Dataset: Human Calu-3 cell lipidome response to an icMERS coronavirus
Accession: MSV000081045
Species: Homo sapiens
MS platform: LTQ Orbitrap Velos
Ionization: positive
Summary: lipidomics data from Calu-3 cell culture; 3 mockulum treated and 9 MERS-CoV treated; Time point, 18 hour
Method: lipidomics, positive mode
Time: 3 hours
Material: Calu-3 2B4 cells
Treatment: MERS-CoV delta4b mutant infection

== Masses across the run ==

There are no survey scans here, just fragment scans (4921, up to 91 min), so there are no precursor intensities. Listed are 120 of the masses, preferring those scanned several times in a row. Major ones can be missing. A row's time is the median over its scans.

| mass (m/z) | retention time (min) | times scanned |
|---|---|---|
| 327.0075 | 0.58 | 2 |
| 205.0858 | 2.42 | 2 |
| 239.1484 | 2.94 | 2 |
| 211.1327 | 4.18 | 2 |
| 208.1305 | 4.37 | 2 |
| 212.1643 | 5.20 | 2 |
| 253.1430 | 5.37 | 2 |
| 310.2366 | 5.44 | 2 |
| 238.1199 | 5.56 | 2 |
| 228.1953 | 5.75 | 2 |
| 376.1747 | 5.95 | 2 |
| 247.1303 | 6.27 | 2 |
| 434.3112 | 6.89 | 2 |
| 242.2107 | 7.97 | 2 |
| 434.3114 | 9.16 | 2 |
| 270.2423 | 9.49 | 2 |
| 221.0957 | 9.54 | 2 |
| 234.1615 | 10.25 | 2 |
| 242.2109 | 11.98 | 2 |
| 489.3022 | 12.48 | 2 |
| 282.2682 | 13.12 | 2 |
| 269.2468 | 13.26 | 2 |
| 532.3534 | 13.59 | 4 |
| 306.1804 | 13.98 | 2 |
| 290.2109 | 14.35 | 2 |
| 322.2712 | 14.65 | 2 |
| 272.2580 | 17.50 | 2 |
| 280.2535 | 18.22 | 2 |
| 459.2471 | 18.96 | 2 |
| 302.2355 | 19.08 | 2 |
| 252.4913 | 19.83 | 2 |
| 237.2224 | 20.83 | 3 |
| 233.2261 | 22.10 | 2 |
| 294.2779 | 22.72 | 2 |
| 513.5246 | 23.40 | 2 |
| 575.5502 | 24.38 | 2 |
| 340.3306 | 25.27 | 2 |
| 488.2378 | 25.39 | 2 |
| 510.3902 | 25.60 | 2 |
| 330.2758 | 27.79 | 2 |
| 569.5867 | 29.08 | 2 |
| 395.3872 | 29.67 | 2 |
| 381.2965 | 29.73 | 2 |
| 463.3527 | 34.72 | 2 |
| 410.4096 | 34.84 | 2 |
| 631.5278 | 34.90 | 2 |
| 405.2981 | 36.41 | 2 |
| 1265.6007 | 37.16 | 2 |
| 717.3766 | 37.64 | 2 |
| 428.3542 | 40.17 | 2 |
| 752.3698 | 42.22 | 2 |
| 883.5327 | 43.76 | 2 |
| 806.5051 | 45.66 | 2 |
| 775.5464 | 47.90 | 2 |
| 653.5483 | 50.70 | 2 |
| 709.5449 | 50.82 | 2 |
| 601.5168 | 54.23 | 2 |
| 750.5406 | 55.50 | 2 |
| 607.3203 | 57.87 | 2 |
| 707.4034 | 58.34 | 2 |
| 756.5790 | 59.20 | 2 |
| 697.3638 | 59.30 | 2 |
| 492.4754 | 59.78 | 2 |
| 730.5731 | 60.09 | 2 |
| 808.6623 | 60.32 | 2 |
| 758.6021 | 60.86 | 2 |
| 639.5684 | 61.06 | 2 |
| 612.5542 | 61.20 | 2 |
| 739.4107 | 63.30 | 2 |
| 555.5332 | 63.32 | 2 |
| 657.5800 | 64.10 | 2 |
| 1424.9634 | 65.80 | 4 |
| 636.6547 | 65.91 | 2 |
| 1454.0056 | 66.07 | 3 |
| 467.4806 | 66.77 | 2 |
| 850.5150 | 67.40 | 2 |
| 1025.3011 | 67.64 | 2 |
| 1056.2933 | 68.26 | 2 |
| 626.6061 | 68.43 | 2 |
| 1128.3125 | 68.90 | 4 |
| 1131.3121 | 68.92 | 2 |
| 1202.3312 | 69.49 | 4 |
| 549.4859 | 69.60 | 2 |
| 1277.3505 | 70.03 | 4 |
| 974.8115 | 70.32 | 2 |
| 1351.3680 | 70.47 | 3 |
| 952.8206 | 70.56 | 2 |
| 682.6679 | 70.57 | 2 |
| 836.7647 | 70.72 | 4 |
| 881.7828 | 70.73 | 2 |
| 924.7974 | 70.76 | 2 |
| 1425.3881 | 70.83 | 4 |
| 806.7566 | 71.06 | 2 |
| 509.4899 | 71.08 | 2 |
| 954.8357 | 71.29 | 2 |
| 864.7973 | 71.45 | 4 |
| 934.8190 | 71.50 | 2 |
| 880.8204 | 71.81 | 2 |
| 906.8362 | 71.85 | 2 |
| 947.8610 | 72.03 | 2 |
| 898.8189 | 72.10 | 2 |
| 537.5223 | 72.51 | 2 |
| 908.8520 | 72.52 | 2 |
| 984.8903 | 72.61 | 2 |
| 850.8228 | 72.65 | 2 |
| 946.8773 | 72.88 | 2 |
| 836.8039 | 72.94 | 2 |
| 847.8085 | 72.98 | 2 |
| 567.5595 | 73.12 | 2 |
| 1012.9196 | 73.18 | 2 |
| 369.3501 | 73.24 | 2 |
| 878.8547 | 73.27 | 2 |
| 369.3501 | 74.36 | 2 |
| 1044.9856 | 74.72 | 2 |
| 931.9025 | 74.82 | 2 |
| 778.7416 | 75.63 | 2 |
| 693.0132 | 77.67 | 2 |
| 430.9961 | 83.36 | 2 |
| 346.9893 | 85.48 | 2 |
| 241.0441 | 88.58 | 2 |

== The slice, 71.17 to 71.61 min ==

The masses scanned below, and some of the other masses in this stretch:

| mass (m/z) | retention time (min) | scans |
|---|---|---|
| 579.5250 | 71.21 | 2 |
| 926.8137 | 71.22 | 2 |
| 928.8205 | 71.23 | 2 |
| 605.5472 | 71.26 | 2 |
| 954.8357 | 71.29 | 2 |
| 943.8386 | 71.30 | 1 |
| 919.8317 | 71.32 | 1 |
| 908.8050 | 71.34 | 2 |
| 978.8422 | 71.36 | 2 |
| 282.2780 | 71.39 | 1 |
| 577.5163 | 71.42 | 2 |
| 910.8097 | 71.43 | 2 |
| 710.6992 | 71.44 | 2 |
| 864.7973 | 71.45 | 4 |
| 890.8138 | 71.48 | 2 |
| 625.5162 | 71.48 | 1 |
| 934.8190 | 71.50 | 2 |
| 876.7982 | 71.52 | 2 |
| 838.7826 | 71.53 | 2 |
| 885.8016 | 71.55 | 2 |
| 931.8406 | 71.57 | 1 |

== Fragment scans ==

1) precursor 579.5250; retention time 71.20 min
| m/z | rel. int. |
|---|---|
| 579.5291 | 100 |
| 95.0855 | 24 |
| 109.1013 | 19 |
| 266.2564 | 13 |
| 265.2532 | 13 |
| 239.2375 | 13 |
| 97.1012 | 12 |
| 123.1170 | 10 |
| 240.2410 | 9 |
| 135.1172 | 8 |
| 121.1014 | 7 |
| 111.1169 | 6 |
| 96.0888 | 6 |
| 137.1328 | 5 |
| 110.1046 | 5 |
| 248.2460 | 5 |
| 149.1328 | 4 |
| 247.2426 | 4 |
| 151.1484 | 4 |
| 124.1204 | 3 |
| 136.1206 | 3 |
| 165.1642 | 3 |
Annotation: Fragments with one fitting formula: 165.1642 C12H21+, 151.1484 C11H19+, 149.1328 C11H17+, 137.1328 C10H17+, 135.1172 C10H15+, 123.1170 C9H15+, 121.1014 C9H13+, 111.1169 C8H15+, 109.1013 C8H13+, 97.1012 C7H13+, 95.0855 C7H11+.

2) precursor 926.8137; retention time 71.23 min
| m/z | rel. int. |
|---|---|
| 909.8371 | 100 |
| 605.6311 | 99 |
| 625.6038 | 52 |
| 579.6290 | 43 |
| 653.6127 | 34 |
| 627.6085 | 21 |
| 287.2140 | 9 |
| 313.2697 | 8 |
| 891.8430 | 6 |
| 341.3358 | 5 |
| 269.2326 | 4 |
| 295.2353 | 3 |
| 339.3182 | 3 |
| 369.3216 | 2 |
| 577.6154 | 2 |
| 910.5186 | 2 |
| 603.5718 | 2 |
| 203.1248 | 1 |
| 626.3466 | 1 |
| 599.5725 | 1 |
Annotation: Ion formula probably C59H108NO6+. A better scan would help confirm this.

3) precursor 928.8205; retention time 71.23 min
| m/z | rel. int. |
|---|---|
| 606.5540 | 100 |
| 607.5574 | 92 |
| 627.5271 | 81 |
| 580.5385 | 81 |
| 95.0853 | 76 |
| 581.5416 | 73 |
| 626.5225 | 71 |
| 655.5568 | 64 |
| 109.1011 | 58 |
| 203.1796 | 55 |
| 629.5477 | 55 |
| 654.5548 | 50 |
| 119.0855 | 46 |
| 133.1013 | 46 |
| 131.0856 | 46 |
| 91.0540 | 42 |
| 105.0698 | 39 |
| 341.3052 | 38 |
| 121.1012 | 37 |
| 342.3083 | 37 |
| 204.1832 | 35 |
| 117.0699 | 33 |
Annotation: The ion is C59H108NO6+. Likely class: Glycerolipids. The selected precursor is its M+2 isotope peak.

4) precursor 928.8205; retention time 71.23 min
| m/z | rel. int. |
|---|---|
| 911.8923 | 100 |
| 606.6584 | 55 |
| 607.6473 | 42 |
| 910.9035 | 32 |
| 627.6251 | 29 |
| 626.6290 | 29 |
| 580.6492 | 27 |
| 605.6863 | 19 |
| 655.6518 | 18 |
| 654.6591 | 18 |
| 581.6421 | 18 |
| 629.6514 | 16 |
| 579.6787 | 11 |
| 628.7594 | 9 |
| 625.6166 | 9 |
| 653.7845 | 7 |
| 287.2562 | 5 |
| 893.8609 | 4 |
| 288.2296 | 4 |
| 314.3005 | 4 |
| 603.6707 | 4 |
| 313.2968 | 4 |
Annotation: The ion is C59H108NO6+. The selected precursor is its M+2 isotope peak.

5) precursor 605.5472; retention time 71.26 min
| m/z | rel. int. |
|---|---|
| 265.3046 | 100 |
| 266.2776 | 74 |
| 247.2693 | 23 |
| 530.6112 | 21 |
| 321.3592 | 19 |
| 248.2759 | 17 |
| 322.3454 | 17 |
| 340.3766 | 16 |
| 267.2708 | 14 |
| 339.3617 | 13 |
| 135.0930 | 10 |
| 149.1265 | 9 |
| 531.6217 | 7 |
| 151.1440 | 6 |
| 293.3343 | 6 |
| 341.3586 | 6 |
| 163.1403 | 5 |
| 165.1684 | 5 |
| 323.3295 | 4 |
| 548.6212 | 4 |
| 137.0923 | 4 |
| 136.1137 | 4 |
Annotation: The ion is C39H73O4+. A better scan would help confirm this. Some main peaks are unassigned, so the spectrum may be mixed.

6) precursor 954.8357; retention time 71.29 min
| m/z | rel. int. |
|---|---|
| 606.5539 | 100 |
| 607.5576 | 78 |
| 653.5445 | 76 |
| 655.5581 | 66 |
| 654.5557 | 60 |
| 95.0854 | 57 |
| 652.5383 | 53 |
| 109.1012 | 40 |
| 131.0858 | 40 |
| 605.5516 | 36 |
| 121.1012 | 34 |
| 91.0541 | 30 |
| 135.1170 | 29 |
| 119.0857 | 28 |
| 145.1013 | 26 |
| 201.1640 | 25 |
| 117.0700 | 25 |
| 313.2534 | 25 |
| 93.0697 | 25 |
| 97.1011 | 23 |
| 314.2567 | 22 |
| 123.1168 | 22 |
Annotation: Ion formula probably C61H110NO6+. The selected precursor is its M+2 isotope peak.

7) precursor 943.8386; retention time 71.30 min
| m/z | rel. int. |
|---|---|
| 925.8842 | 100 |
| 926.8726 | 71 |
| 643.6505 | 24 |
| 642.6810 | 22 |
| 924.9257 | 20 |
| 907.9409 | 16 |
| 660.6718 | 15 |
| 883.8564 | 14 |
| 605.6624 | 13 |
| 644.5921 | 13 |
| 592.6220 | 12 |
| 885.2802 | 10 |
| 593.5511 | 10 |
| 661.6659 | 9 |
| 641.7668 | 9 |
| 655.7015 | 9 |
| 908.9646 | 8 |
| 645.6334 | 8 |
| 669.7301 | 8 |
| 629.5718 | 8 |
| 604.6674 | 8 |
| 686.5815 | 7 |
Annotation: Ion formula probably C59H111N2O6+. This ion alone may not settle the call.

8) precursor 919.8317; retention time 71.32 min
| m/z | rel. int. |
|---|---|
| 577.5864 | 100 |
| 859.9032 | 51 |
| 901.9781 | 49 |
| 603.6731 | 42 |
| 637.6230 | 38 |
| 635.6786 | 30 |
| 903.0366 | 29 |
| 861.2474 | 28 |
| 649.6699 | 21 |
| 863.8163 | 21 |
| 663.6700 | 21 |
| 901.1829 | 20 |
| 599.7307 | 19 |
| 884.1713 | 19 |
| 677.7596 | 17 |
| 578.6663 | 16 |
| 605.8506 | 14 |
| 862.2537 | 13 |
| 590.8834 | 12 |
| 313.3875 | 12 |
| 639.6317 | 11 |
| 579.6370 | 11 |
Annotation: Ion formula probably C57H109N2O6+. The selected precursor is its M+2 isotope peak.

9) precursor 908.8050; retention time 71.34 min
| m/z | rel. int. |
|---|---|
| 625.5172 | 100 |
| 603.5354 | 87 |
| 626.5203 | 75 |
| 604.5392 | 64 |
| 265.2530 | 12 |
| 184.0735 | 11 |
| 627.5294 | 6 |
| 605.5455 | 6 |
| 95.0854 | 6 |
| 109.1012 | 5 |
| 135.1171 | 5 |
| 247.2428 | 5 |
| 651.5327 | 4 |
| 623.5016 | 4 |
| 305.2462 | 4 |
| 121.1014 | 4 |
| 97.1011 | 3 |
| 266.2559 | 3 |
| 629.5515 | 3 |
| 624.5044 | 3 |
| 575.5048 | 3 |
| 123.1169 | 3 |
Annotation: Ion formula probably C59H106NO5+. This ion alone may not settle the call.
Annotated peaks:
95.0854 C7H11+
109.1012 C8H13+
135.1171 C10H15+
247.2428 C18H31+
265.2530 C18H33O+
603.5354 C39H71O4+
625.5172 C41H69O4+
651.5327 C43H71O4+

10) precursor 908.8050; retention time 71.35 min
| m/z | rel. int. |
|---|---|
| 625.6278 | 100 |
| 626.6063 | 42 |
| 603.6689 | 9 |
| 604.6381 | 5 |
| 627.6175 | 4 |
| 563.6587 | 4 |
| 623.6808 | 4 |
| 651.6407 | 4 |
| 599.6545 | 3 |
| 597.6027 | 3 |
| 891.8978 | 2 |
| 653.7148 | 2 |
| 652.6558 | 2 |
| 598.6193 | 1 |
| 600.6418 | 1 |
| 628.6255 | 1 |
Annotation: Ion formula probably C59H106NO5+. This ion alone may not settle the call.
Annotated peaks:
604.6381 C41H82NO+
625.6278 C44H81O+
626.6063 C39H80NO4+

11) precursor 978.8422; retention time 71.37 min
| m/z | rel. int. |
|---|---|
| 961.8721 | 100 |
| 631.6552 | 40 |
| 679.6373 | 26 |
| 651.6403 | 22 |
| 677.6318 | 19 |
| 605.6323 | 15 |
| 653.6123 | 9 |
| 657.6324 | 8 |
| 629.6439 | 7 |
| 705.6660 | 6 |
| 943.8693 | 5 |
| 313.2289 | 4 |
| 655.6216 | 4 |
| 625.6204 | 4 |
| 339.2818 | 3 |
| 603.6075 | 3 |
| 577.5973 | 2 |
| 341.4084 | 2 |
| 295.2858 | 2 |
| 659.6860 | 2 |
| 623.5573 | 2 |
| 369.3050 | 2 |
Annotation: Ion formula probably C63H112NO6+. A better scan would help confirm this.

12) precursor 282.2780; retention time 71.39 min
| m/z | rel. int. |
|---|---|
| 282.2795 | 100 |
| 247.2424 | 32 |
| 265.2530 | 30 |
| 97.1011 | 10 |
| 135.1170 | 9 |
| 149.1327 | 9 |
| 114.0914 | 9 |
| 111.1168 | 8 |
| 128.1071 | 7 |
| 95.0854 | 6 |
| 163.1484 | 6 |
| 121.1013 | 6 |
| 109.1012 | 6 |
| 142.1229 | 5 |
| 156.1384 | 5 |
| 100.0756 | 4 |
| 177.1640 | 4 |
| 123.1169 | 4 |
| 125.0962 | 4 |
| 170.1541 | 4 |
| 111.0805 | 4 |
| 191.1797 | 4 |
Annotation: A weak lead: FA 18:1 amide, C18H35NO, [M+H]+.
Annotated peaks:
95.0854 C7H11+
97.1011 C7H13+
100.0756 C5H10NO+
109.1012 C8H13+
111.0805 C7H11O+
111.1168 C8H15+
114.0914 C6H12NO+
121.1013 C9H13+
123.1169 C9H15+
125.0962 C8H13O+
128.1071 C7H14NO+
135.1170 C10H15+
142.1229 C8H16NO+
149.1327 C11H17+
156.1384 C9H18NO+
170.1541 C10H20NO+
247.2424 C18H31+
265.2530 C18H33O+
282.2795 C18H36NO+ (precursor)

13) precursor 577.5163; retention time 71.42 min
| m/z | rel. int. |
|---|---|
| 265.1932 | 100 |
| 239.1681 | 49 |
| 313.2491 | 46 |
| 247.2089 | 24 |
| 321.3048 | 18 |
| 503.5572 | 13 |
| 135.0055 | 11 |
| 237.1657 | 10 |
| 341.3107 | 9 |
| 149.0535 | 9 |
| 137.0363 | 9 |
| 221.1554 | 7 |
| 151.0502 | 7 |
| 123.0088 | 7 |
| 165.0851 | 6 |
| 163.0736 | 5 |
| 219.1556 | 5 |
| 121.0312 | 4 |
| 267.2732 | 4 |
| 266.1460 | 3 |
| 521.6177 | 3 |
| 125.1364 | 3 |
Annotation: Ion formula probably C37H69O4+. A better scan would help confirm this.

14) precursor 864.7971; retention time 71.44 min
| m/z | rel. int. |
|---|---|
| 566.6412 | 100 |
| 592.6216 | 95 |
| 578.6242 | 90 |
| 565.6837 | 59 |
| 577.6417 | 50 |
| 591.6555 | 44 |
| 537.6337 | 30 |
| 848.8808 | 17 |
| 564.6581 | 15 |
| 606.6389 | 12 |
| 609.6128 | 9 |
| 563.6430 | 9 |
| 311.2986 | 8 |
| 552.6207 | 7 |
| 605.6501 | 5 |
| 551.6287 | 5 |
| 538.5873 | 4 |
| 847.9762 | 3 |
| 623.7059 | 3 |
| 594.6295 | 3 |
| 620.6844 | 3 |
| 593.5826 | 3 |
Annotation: Ion formula probably C54H106NO6+. A better scan would help confirm this.

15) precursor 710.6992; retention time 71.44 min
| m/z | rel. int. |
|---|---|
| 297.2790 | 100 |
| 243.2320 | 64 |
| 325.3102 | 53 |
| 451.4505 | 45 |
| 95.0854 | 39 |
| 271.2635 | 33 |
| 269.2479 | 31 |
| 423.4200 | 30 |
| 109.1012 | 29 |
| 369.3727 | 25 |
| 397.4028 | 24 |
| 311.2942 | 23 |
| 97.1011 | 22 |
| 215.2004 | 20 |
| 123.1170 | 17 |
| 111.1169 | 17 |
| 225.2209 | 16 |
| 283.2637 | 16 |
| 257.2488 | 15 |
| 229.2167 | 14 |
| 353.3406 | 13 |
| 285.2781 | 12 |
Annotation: Ion C45H92NO4+, likely [M+NH4]+ of C45H88O4; structure open.
Annotated peaks:
95.0854 C7H11+
97.1011 C7H13+
109.1012 C8H13+
111.1169 C8H15+
123.1170 C9H15+
215.2004 C13H27O2+
225.2209 C15H29O+
229.2167 C14H29O2+
243.2320 C15H31O2+
257.2488 C16H33O2+
269.2479 C17H33O2+
271.2635 C17H35O2+
283.2637 C18H35O2+
285.2781 C18H37O2+
297.2790 C19H37O2+
311.2942 C20H39O2+
325.3102 C21H41O2+
353.3406 C23H45O2+
369.3727 C24H49O2+
397.4028 C26H53O2+
423.4200 C28H55O2+
451.4505 C30H59O2+

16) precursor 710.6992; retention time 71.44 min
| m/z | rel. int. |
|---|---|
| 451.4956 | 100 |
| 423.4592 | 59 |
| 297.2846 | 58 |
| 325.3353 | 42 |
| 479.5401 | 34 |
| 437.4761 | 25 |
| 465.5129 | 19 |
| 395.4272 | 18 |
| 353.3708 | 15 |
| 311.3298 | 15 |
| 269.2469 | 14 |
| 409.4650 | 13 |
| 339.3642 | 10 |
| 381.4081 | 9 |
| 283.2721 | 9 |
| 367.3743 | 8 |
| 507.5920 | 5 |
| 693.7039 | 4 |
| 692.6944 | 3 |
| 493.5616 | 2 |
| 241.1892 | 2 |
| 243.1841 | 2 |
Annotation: Ion formula probably C45H92NO4+.

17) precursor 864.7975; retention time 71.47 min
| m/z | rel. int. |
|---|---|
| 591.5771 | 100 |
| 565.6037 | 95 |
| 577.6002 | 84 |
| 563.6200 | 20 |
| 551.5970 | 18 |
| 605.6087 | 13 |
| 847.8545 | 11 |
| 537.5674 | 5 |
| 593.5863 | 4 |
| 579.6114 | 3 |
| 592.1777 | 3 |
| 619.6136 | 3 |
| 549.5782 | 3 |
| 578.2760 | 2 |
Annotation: Ion formula probably C54H106NO6+.

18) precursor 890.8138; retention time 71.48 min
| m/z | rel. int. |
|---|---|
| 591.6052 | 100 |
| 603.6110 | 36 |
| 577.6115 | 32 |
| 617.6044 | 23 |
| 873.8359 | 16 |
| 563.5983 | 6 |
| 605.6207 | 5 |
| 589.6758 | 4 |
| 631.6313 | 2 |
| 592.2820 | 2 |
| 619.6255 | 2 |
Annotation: Ion formula probably C56H108NO6+.

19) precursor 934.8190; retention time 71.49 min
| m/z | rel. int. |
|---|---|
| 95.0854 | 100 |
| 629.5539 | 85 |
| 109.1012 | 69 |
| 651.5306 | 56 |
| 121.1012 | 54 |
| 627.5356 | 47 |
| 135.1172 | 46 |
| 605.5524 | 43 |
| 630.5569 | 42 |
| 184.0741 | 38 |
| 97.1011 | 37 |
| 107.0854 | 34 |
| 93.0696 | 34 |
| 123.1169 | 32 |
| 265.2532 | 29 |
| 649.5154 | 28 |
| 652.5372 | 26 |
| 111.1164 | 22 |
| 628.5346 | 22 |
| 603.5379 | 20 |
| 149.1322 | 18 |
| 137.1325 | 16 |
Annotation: Fragments with one fitting formula: 149.1322 C11H17+, 137.1325 C10H17+, 135.1172 C10H15+, 123.1169 C9H15+, 121.1012 C9H13+, 111.1164 C8H15+, 109.1012 C8H13+, 107.0854 C8H11+, 97.1011 C7H13+, 95.0854 C7H11+, 93.0696 C7H9+.

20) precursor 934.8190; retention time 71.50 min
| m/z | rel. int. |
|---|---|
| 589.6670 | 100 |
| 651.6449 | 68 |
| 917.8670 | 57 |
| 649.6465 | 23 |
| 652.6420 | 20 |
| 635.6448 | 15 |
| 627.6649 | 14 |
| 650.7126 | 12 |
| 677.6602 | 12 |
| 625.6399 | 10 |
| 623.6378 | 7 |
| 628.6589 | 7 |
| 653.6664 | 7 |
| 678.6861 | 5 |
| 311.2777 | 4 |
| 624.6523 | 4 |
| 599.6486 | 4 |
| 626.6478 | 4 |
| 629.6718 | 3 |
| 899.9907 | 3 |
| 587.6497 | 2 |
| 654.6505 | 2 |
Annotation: Ion formula probably C61H108NO5+.
Annotated peaks:
589.6670 C42H85+
599.6486 C43H83+
651.6449 C46H83O+
652.6420 C45H82NO+
677.6602 C48H85O+

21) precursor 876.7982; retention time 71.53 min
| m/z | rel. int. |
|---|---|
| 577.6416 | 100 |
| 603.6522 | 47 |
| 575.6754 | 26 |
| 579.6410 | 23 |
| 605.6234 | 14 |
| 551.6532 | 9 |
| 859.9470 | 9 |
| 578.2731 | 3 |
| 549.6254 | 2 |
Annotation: The ion is C55H106NO6+. A better scan would help confirm this.

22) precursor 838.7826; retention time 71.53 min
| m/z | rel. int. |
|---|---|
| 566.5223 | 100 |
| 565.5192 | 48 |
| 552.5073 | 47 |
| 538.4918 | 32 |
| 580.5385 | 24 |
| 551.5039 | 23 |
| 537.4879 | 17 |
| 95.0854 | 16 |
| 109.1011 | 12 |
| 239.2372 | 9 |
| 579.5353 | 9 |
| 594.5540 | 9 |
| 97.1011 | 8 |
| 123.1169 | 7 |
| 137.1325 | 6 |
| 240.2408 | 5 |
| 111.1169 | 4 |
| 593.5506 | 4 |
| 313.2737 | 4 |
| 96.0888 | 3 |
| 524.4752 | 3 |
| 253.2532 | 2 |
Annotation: Lipid: TG 49:0 (C52H100O6, [M+NH4]+).
Annotated peaks:
95.0854 C7H11+
97.1011 C7H13+
109.1011 C8H13+
111.1169 C8H15+
123.1169 C9H15+
137.1325 C10H17+
239.2372 C16H31O+
537.4879 C34H65O4+
551.5039 C35H67O4+
565.5192 C36H69O4+
579.5353 C37H71O4+

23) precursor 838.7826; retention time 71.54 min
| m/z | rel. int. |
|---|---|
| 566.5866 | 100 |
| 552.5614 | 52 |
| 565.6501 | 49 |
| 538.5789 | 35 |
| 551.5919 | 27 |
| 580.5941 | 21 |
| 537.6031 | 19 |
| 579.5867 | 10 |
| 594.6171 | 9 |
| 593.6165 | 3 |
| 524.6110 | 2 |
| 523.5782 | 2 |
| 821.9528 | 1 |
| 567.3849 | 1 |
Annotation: Ion formula probably C52H104NO6+.

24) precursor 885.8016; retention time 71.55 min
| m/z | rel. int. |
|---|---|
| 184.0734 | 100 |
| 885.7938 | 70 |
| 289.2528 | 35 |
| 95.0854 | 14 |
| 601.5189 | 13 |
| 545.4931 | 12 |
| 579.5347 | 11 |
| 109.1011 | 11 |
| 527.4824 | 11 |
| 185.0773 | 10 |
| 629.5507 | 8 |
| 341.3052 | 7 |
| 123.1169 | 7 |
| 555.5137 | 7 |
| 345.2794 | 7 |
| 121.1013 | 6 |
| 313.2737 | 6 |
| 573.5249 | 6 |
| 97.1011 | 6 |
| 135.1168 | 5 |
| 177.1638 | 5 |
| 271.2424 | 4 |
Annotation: Fragments with one fitting formula: 135.1168 C10H15+, 123.1169 C9H15+, 121.1013 C9H13+, 109.1011 C8H13+, 97.1011 C7H13+, 95.0854 C7H11+.

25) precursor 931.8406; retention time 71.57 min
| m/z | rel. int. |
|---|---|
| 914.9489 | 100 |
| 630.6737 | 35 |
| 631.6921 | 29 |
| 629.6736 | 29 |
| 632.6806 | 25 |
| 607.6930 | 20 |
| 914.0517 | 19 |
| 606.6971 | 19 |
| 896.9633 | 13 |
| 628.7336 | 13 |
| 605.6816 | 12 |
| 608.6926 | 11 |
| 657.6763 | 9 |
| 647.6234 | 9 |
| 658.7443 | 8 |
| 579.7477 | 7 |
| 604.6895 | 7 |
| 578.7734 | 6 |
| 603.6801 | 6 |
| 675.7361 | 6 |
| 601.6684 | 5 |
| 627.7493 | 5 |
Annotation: Ion formula probably C58H111N2O6+. This ion alone may not settle the call.

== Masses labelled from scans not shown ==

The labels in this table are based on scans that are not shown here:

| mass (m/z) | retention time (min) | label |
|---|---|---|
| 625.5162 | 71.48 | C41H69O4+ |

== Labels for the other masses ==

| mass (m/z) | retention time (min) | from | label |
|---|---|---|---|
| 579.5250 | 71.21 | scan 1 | unknown |
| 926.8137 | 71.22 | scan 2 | tentatively C59H108NO6+ |
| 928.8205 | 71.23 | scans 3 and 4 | perhaps an isotope peak of C59H108NO6+ |
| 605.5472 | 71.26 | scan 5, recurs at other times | probably C39H73O4+ (the spectrum may be mixed) (perhaps background, or a peak's tail) |
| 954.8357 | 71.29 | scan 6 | perhaps an isotope peak of C61H110NO6+ |
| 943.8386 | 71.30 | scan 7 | tentatively C59H111N2O6+ |
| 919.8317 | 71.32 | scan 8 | perhaps an isotope peak of C57H109N2O6+ |
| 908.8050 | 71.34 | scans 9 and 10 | tentatively C59H106NO5+ |
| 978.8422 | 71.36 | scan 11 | tentatively C63H112NO6+ |
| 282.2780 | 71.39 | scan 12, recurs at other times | tentatively FA 18:1 amide, C18H35NO [M+H]+, usually a lab contaminant (perhaps background, or a peak's tail) |
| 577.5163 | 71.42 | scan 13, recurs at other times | tentatively C37H69O4+ (perhaps background, or a peak's tail) |
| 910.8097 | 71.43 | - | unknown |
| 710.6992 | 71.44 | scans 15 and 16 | probably C45H88O4 [M+NH4]+ |
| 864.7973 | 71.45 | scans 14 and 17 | tentatively C54H106NO6+ |
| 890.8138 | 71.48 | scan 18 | tentatively C56H108NO6+ |
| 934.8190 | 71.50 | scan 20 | tentatively C61H108NO5+ |
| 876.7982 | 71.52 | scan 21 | probably C55H106NO6+ |
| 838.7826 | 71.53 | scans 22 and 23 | TG 49:0, C52H100O6 [M+NH4]+ |
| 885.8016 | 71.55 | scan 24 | unknown |
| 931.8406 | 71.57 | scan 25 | tentatively C58H111N2O6+ |